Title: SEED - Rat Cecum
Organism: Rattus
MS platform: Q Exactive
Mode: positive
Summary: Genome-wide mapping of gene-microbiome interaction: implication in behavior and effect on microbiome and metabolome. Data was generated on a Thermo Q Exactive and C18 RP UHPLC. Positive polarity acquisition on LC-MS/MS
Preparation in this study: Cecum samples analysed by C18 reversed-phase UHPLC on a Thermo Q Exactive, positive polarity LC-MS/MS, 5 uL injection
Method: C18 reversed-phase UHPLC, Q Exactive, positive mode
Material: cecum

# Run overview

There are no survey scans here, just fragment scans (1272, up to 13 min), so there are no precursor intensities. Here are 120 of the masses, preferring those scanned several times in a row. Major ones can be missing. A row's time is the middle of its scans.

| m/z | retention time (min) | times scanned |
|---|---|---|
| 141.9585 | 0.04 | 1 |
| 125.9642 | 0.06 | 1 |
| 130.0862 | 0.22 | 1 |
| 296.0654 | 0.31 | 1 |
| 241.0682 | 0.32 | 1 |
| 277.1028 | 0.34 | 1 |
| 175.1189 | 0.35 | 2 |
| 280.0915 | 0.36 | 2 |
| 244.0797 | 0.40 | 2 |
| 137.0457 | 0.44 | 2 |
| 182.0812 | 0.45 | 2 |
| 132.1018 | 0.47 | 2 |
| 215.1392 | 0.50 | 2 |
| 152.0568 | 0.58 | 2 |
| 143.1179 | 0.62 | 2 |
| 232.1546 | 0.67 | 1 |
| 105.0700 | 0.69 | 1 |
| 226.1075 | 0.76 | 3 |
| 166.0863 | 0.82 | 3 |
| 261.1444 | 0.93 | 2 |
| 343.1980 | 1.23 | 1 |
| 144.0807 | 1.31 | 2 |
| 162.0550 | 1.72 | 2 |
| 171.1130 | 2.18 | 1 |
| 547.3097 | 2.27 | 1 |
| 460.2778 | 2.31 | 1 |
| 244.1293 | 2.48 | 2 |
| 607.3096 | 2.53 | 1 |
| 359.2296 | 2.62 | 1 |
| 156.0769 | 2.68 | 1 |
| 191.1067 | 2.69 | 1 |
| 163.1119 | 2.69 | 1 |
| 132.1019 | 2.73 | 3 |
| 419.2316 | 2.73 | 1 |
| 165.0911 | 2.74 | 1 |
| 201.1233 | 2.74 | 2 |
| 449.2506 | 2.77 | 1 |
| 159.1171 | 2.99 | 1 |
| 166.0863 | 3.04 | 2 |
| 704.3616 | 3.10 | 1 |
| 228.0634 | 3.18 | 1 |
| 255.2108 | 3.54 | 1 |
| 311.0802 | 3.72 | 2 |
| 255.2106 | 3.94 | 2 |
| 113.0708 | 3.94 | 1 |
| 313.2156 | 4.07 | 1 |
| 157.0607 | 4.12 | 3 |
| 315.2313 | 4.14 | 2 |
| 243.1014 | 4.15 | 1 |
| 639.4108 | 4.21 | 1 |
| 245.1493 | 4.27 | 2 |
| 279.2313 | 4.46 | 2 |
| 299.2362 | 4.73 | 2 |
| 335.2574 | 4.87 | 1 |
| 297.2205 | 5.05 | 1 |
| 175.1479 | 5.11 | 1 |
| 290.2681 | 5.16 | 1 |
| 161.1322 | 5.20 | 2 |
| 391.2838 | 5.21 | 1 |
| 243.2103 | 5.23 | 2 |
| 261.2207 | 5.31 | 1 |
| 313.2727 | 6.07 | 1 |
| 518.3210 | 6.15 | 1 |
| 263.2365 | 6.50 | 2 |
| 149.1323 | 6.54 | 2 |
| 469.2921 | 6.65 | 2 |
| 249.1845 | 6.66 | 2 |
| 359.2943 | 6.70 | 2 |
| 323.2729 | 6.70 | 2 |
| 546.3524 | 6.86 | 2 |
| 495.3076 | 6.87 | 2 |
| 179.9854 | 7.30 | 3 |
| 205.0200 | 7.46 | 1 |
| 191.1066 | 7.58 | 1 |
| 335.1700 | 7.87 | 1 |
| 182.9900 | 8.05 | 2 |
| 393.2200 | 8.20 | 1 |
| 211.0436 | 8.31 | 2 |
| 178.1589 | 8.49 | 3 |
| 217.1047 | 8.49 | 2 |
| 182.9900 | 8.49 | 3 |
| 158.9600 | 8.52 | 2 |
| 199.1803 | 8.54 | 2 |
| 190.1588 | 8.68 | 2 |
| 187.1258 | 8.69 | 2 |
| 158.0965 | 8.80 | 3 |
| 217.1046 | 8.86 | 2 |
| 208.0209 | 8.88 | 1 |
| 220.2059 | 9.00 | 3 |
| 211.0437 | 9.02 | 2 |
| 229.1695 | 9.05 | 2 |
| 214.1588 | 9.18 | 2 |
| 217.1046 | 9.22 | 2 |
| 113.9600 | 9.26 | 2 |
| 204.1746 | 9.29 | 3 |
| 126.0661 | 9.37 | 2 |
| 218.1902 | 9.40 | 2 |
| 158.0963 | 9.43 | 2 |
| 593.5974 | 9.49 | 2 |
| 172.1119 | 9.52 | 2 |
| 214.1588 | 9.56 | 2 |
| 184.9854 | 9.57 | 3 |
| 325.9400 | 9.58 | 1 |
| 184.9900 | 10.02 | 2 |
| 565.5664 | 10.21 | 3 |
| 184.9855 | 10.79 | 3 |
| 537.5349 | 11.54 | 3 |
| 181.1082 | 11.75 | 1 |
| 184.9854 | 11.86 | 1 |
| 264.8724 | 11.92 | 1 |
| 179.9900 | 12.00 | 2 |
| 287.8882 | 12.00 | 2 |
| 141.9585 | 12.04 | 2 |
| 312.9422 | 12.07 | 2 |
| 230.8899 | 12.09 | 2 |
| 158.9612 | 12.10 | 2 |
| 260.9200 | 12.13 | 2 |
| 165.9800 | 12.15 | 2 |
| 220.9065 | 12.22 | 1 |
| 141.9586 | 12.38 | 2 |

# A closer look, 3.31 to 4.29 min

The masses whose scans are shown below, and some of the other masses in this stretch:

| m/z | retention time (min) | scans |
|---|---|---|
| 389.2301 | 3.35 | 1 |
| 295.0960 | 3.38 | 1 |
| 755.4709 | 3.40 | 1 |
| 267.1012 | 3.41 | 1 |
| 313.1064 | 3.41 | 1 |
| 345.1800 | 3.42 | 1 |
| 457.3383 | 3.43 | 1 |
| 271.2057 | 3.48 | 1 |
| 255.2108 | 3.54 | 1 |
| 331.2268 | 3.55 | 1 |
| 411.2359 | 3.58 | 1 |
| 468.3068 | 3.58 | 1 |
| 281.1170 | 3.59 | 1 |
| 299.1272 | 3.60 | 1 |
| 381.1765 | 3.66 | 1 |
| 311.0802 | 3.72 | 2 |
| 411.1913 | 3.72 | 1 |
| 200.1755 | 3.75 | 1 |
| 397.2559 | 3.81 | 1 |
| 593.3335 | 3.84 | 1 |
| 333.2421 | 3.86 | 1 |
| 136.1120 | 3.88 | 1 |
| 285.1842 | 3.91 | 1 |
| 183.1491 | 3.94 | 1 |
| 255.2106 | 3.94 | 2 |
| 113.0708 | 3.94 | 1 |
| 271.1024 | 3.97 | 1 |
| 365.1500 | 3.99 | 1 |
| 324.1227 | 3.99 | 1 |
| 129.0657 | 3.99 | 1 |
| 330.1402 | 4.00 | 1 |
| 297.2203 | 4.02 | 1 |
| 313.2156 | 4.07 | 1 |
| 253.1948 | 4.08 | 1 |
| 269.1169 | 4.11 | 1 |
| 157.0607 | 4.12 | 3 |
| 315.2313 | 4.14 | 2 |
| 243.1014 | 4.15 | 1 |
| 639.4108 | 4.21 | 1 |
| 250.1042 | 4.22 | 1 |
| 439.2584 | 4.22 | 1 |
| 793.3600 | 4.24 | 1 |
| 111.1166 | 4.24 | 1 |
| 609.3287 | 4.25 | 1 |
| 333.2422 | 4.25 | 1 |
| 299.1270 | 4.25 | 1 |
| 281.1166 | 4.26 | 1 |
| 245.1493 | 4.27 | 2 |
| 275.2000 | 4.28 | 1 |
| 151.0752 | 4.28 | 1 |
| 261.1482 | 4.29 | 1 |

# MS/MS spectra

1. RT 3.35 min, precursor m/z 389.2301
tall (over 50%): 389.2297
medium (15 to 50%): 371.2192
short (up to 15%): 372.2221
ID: [M+Na]+ of C21H34O5; best candidate, uncertain: Arbaprostil, CCCCCC(C)(O)C=CC1C(O)CC(=O)C1CC=CCCCC(=O)O. Class: Fatty Acyls.
Peak assignments:
371.2192: C21H32NaO4+
389.2297: precursor
Candidates for C21H34O5 [M+Na]+, with the chance of each:
Arbaprostil, CCCCCC(C)(O)C=CC1C(O)CC(=O)C1CC=CCCCC(=O)O (0.68)
Prostaglandin E2 methyl ester, CCCCCC(O)C=CC1C(O)CC(=O)C1CC=CCCCC(=O)OC (0.04)
none of these (0.28)

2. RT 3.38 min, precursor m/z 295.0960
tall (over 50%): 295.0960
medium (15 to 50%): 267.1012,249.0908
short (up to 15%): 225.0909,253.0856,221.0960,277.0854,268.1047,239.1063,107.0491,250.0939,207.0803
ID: Composition C18H15O4+; not identified further.
Peak assignments:
107.0491: C7H7O+
207.0803: C15H11O+
221.0960: C16H13O+
225.0909: C15H13O2+
239.1063: C16H15O2+
249.0908: C17H13O2+
253.0856: C16H13O3+
267.1012: C17H15O3+
277.0854: C18H13O3+
295.0960: precursor

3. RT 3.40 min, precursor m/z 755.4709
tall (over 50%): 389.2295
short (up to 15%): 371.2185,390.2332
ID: Appears at about the same time as scan 1, and the two masses fit one molecule, C21H34O5, as [M+Na]+ there and [2M+Na]+ here. The ion is then C42H68NaO10+.
Peak assignments:
371.2185: C21H32NaO4+
389.2295: C21H34NaO5+

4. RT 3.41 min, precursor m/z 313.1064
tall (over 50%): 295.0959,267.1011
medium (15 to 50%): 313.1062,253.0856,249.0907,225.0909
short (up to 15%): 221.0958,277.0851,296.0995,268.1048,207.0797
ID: Ion C18H17O5+, likely [M+H]+ of C18H16O5; structure open.
Peak assignments:
207.0797: C15H11O+
221.0958: C16H13O+
225.0909: C15H13O2+
249.0907: C17H13O2+
253.0856: C16H13O3+
267.1011: C17H15O3+
277.0851: C18H13O3+
295.0959: C18H15O4+
313.1062: precursor

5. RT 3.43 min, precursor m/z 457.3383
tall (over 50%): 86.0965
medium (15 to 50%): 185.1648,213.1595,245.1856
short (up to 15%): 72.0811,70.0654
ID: Composition C23H45N4O5+; not identified further.
Peak assignments:
70.0654: C4H8N+
72.0811: C4H10N+
86.0965: C5H12N+
185.1648: C10H21N2O+
213.1595: C11H21N2O2+
245.1856: C12H25N2O3+

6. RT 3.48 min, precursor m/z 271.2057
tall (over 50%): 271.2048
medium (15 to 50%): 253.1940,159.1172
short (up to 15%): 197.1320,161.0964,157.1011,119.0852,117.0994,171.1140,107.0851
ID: Composition C19H27O+; not identified further. Class: Steroids and steroid derivatives.
Peak assignments:
107.0851: C8H11+
119.0852: C9H11+
157.1011: C12H13+
159.1172: C12H15+
161.0964: C11H13O+
197.1320: C15H17+
253.1940: C19H25+
271.2048: precursor
Candidates, with the chance of each:
Dehydroepiandrosterone, CC12CCC3C(CC=C4CC(O)CCC43C)C1CCC2=O as [M+H-H2O]+ (0.20)
CC12CCC3C(=CC=C4CCCCC43C)C1CCC2=O as [M+H]+ (0.16)
none of these (0.64)

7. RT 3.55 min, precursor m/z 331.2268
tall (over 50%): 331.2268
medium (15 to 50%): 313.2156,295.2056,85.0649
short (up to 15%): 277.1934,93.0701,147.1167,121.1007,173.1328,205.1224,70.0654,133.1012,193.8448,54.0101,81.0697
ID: The ion is best explained as C21H31O3+.
Peak assignments:
81.0697: C6H9+
85.0649: C5H9O+
93.0701: C7H9+
121.1007: C9H13+
133.1012: C10H13+
147.1167: C11H15+
173.1328: C13H17+
205.1224: C13H17O2+
295.2056: C21H27O+
313.2156: C21H29O2+
331.2268: precursor

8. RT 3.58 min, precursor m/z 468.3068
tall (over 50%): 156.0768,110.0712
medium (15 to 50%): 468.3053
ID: Composition C24H42N3O6+; not identified further. Class: Carboxylic acids and derivatives.
Peak assignments:
110.0712: C5H8N3+
156.0768: C6H10N3O2+
468.3053: precursor

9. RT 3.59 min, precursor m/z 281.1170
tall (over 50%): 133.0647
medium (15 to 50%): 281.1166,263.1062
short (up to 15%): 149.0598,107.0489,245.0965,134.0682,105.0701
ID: Composition C18H17O3+; not identified further. Class: Furanoid lignans.
Peak assignments:
105.0701: C8H9+
107.0489: C7H7O+
133.0647: C9H9O+
149.0598: C9H9O2+
245.0965: C18H13O+
263.1062: C18H15O2+
281.1166: precursor

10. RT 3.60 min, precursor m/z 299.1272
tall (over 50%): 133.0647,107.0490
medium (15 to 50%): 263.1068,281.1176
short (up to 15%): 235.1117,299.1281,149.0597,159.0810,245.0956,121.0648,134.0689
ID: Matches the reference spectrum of Enterolactone. Formula C18H18O4, ion [M+H]+, structure O=C1OCC(Cc2cccc(O)c2)C1Cc1cccc(O)c1. No standard was run, so an isomer is possible.
Peak assignments:
107.0490: C7H7O+ (piece *Cc1cccc(O)c1)
121.0648: C8H9O+
133.0647: C9H9O+
149.0597: C9H9O2+
159.0810: C11H11O+
235.1117: C17H15O+
245.0956: C18H13O+
263.1068: C18H15O2+
281.1176: C18H17O3+
299.1281: precursor

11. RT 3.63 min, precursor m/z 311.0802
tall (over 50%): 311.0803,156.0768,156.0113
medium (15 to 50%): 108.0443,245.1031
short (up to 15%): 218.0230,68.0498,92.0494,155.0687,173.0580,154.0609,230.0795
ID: [M+H]+ of Sulfadimethoxine (C12H14N4O4S); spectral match. COc1cc(NS(=O)(=O)c2ccc(N)cc2)nc(OC)n1 Could also be Sulfadoxine (COc1ncnc(NS(=O)(=O)c2ccc(N)cc2)c1OC). (Benzene and substituted derivatives).
Peak assignments:
92.0494: C6H6N+
108.0443: C6H6NO+
154.0609: C6H8N3O2+
156.0113: C6H6NO2S+
156.0768: C6H10N3O2+
218.0230: C6H8N3O4S+
245.1031: C12H13N4O2+
311.0803: precursor

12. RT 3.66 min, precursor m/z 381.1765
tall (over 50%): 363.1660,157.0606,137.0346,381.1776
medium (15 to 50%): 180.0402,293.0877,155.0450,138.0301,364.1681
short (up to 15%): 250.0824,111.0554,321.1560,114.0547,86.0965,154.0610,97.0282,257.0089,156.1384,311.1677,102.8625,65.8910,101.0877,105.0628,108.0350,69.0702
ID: Ion C17H25N4O6+, likely [M+H]+ of C17H24N4O6; structure open.
Peak assignments:
69.0702: C5H9+
86.0965: C5H12N+
97.0282: C5H5O2+
111.0554: C5H7N2O+
114.0547: C5H8NO2+
137.0346: C6H5N2O2+
138.0301: C5H4N3O2+
154.0610: C6H8N3O2+
155.0450: C6H7N2O3+
156.1384: C9H18NO+
157.0606: C6H9N2O3+
180.0402: C7H6N3O3+
250.0824: C11H12N3O4+
293.0877: C12H13N4O5+
321.1560: C15H21N4O4+
363.1660: C17H23N4O5+
381.1776: precursor

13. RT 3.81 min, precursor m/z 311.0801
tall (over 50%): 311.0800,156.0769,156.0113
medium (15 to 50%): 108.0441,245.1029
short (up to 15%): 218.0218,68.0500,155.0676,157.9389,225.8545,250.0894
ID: [M+H]+ of Sulfadimethoxine (C12H14N4O4S); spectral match. S(=O)(=O)(Nc1cc(OC)nc(OC)n1)c1ccc(N)cc1.
Peak assignments:
108.0441: C6H6NO+
156.0113: C6H6NO2S+ (piece *S(=O)(=O)c1ccc(N)cc1)
156.0769: C6H10N3O2+ (piece *Nc1cc(OC)nc(OC)n1)
245.1029: C12H13N4O2+
311.0800: precursor

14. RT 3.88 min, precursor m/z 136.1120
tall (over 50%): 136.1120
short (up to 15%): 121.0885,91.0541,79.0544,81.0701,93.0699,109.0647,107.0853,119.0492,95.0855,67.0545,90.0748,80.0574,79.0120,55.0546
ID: Composition C9H14N+; not identified further.
Peak assignments:
55.0546: C4H7+
67.0545: C5H7+
79.0544: C6H7+
81.0701: C6H9+
91.0541: C7H7+
93.0699: C7H9+
95.0855: C7H11+
107.0853: C8H11+
121.0885: C8H11N+•
136.1120: precursor

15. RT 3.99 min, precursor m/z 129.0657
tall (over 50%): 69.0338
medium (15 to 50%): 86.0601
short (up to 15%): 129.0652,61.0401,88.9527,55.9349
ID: Composition C5H9N2O2+; not identified further. May be an in-source fragment.
Peak assignments:
69.0338: C4H5O+
86.0601: C4H8NO+
129.0652: precursor

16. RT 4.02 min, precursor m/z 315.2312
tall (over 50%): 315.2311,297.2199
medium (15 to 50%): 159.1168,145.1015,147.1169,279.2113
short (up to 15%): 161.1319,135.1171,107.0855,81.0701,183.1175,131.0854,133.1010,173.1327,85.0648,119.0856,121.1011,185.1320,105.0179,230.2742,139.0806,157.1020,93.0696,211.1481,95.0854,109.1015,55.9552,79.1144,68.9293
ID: Composition C21H31O2+; not identified further. Class: Steroids and steroid derivatives.
Peak assignments:
81.0701: C6H9+
85.0648: C5H9O+
93.0696: C7H9+
95.0854: C7H11+
107.0855: C8H11+
109.1015: C8H13+
119.0856: C9H11+
121.1011: C9H13+
131.0854: C10H11+
133.1010: C10H13+
135.1171: C10H15+
145.1015: C11H13+
147.1169: C11H15+
157.1020: C12H13+
159.1168: C12H15+
161.1319: C12H17+
173.1327: C13H17+
183.1175: C14H15+
185.1320: C14H17+
211.1481: C16H19+
279.2113: C21H27+
297.2199: C21H29O+
315.2311: precursor
Candidates for C21H30O2 [M+H]+, with the chance of each:
CC(=O)C1CCC2=C3CC=C4CC(O)CCC4(C)C3CCC21C (0.24)
none of these (0.76)

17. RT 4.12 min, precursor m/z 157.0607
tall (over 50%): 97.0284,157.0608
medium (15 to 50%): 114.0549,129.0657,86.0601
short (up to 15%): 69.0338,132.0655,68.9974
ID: Composition C6H9N2O3+; not identified further. Class: Diazines.
Peak assignments:
68.9974: C3HO2+
69.0338: C4H5O+
86.0601: C4H8NO+
97.0284: C5H5O2+
114.0549: C5H8NO2+
129.0657: C5H9N2O2+
157.0608: precursor

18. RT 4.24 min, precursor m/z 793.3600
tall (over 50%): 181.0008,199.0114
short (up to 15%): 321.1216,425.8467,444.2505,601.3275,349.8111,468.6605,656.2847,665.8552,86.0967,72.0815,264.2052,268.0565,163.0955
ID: Low-mass fragments fit 86.0967 C5H12N+, 72.0815 C4H10N+.

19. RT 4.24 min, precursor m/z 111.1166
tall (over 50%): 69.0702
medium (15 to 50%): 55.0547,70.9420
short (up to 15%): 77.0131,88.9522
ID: Composition C8H15+; not identified further.
Peak assignments:
55.0547: C4H7+
69.0702: C5H9+

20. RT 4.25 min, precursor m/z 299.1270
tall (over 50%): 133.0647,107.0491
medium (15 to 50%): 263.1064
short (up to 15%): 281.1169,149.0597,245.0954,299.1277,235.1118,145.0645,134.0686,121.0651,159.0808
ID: Neutral formula C18H18O4 ([M+H]+); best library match Enterolactone, SMILES O=C1OCC(Cc2cccc(O)c2)C1Cc1cccc(O)c1. Regioisomers cannot be ruled out by MS2. Compound class: Lignans, neolignans and related compounds / Furanoid lignans.
Peak assignments:
107.0491: C7H7O+ (piece *Cc1cccc(O)c1)
121.0651: C8H9O+
133.0647: C9H9O+
145.0645: C10H9O+
149.0597: C9H9O2+
159.0808: C11H11O+
235.1118: C17H15O+
245.0954: C18H13O+
263.1064: C18H15O2+
281.1169: C18H17O3+
299.1277: precursor

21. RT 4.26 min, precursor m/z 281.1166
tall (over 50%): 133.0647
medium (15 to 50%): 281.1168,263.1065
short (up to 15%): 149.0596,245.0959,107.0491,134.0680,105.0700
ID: Elutes with scan 20, and together they fit one molecule, C18H18O4, as [M+H]+ there and [M+H-H2O]+ here. So this ion is probably C18H17O3+.
Peak assignments:
105.0700: C8H9+
107.0491: C7H7O+
133.0647: C9H9O+
149.0596: C9H9O2+
245.0959: C18H13O+
263.1065: C18H15O2+
281.1168: precursor

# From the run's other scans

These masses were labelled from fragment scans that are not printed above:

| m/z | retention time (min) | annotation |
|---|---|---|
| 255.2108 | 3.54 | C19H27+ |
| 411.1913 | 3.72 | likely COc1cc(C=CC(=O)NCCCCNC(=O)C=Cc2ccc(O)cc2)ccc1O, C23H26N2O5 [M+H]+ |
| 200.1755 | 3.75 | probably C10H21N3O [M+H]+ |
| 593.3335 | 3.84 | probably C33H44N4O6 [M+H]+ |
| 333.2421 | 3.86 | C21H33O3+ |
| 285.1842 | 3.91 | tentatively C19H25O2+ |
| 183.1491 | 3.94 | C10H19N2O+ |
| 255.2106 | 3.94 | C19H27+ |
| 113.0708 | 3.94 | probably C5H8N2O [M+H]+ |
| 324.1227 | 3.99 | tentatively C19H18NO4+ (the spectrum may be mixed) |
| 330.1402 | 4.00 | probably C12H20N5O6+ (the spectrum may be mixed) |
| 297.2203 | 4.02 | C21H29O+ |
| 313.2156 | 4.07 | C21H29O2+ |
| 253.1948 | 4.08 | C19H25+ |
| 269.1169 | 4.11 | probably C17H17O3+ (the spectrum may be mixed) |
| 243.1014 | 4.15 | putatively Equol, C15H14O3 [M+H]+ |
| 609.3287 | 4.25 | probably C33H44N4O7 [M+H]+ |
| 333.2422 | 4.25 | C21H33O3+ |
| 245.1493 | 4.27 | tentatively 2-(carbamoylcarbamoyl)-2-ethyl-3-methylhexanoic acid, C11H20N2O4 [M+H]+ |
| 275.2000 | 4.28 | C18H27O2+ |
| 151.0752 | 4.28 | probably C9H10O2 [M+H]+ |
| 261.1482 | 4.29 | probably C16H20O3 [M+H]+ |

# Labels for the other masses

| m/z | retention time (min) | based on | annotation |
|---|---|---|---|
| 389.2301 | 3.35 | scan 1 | tentatively Arbaprostil, C21H34O5 [M+Na]+ |
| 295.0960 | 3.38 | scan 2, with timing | probably [M+H-H2O]+ of the molecule that gives 313.1064 (C18H16O5) |
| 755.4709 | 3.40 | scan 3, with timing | probably [2M+Na]+ of the molecule that gives 389.2301 (tentatively Arbaprostil) |
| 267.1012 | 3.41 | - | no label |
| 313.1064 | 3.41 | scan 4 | probably C18H16O5 [M+H]+ |
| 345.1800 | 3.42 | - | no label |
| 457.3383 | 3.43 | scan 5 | C23H45N4O5+ |
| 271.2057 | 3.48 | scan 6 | C19H27O+ |
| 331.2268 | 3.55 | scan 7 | C21H31O3+ |
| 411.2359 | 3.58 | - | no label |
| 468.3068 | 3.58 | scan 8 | C24H42N3O6+ |
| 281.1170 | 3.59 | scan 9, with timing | probably [M+H-H2O]+ of the molecule that gives 299.1272 (putatively Enterolactone) |
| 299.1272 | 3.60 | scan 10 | putatively Enterolactone, C18H18O4 [M+H]+ |
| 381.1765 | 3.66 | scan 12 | probably C17H24N4O6 [M+H]+ |
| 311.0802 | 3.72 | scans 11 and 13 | putatively Sulfadimethoxine or an isomer, C12H14N4O4S [M+H]+, often an added standard |
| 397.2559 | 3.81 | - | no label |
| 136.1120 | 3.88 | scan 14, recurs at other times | C9H14N+ (perhaps background, or a peak's tail) |
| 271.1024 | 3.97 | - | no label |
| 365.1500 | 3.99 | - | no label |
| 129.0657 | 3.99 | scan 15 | C5H9N2O2+ |
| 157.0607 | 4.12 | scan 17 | C6H9N2O3+ |
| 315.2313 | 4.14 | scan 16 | C21H31O2+ |
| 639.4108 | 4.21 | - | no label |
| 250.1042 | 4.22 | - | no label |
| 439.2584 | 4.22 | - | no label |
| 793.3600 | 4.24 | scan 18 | no label |
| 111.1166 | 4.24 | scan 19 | C8H15+ |
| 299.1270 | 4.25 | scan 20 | putatively Enterolactone, C18H18O4 [M+H]+ |
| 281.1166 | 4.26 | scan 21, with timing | probably [M+H-H2O]+ of the molecule that gives 299.1270 (putatively Enterolactone) |

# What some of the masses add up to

- At 3.35 min, 2 masses probably come from one molecule, tentatively Arbaprostil (C21H34O5): 389.2301 [M+Na]+ and 755.4709 [2M+Na]+.
- At 3.41 min, 2 masses probably come from one molecule, C18H16O5: 313.1064 [M+H]+ and 295.0960 [M+H-H2O]+.
- At 3.60 min, 2 masses probably come from one molecule, putatively Enterolactone (C18H18O4): 299.1272 [M+H]+ and 281.1170 [M+H-H2O]+.
- At 4.25 min, 2 masses probably come from one molecule, putatively Enterolactone (C18H18O4): 299.1270 [M+H]+ and 281.1166 [M+H-H2O]+.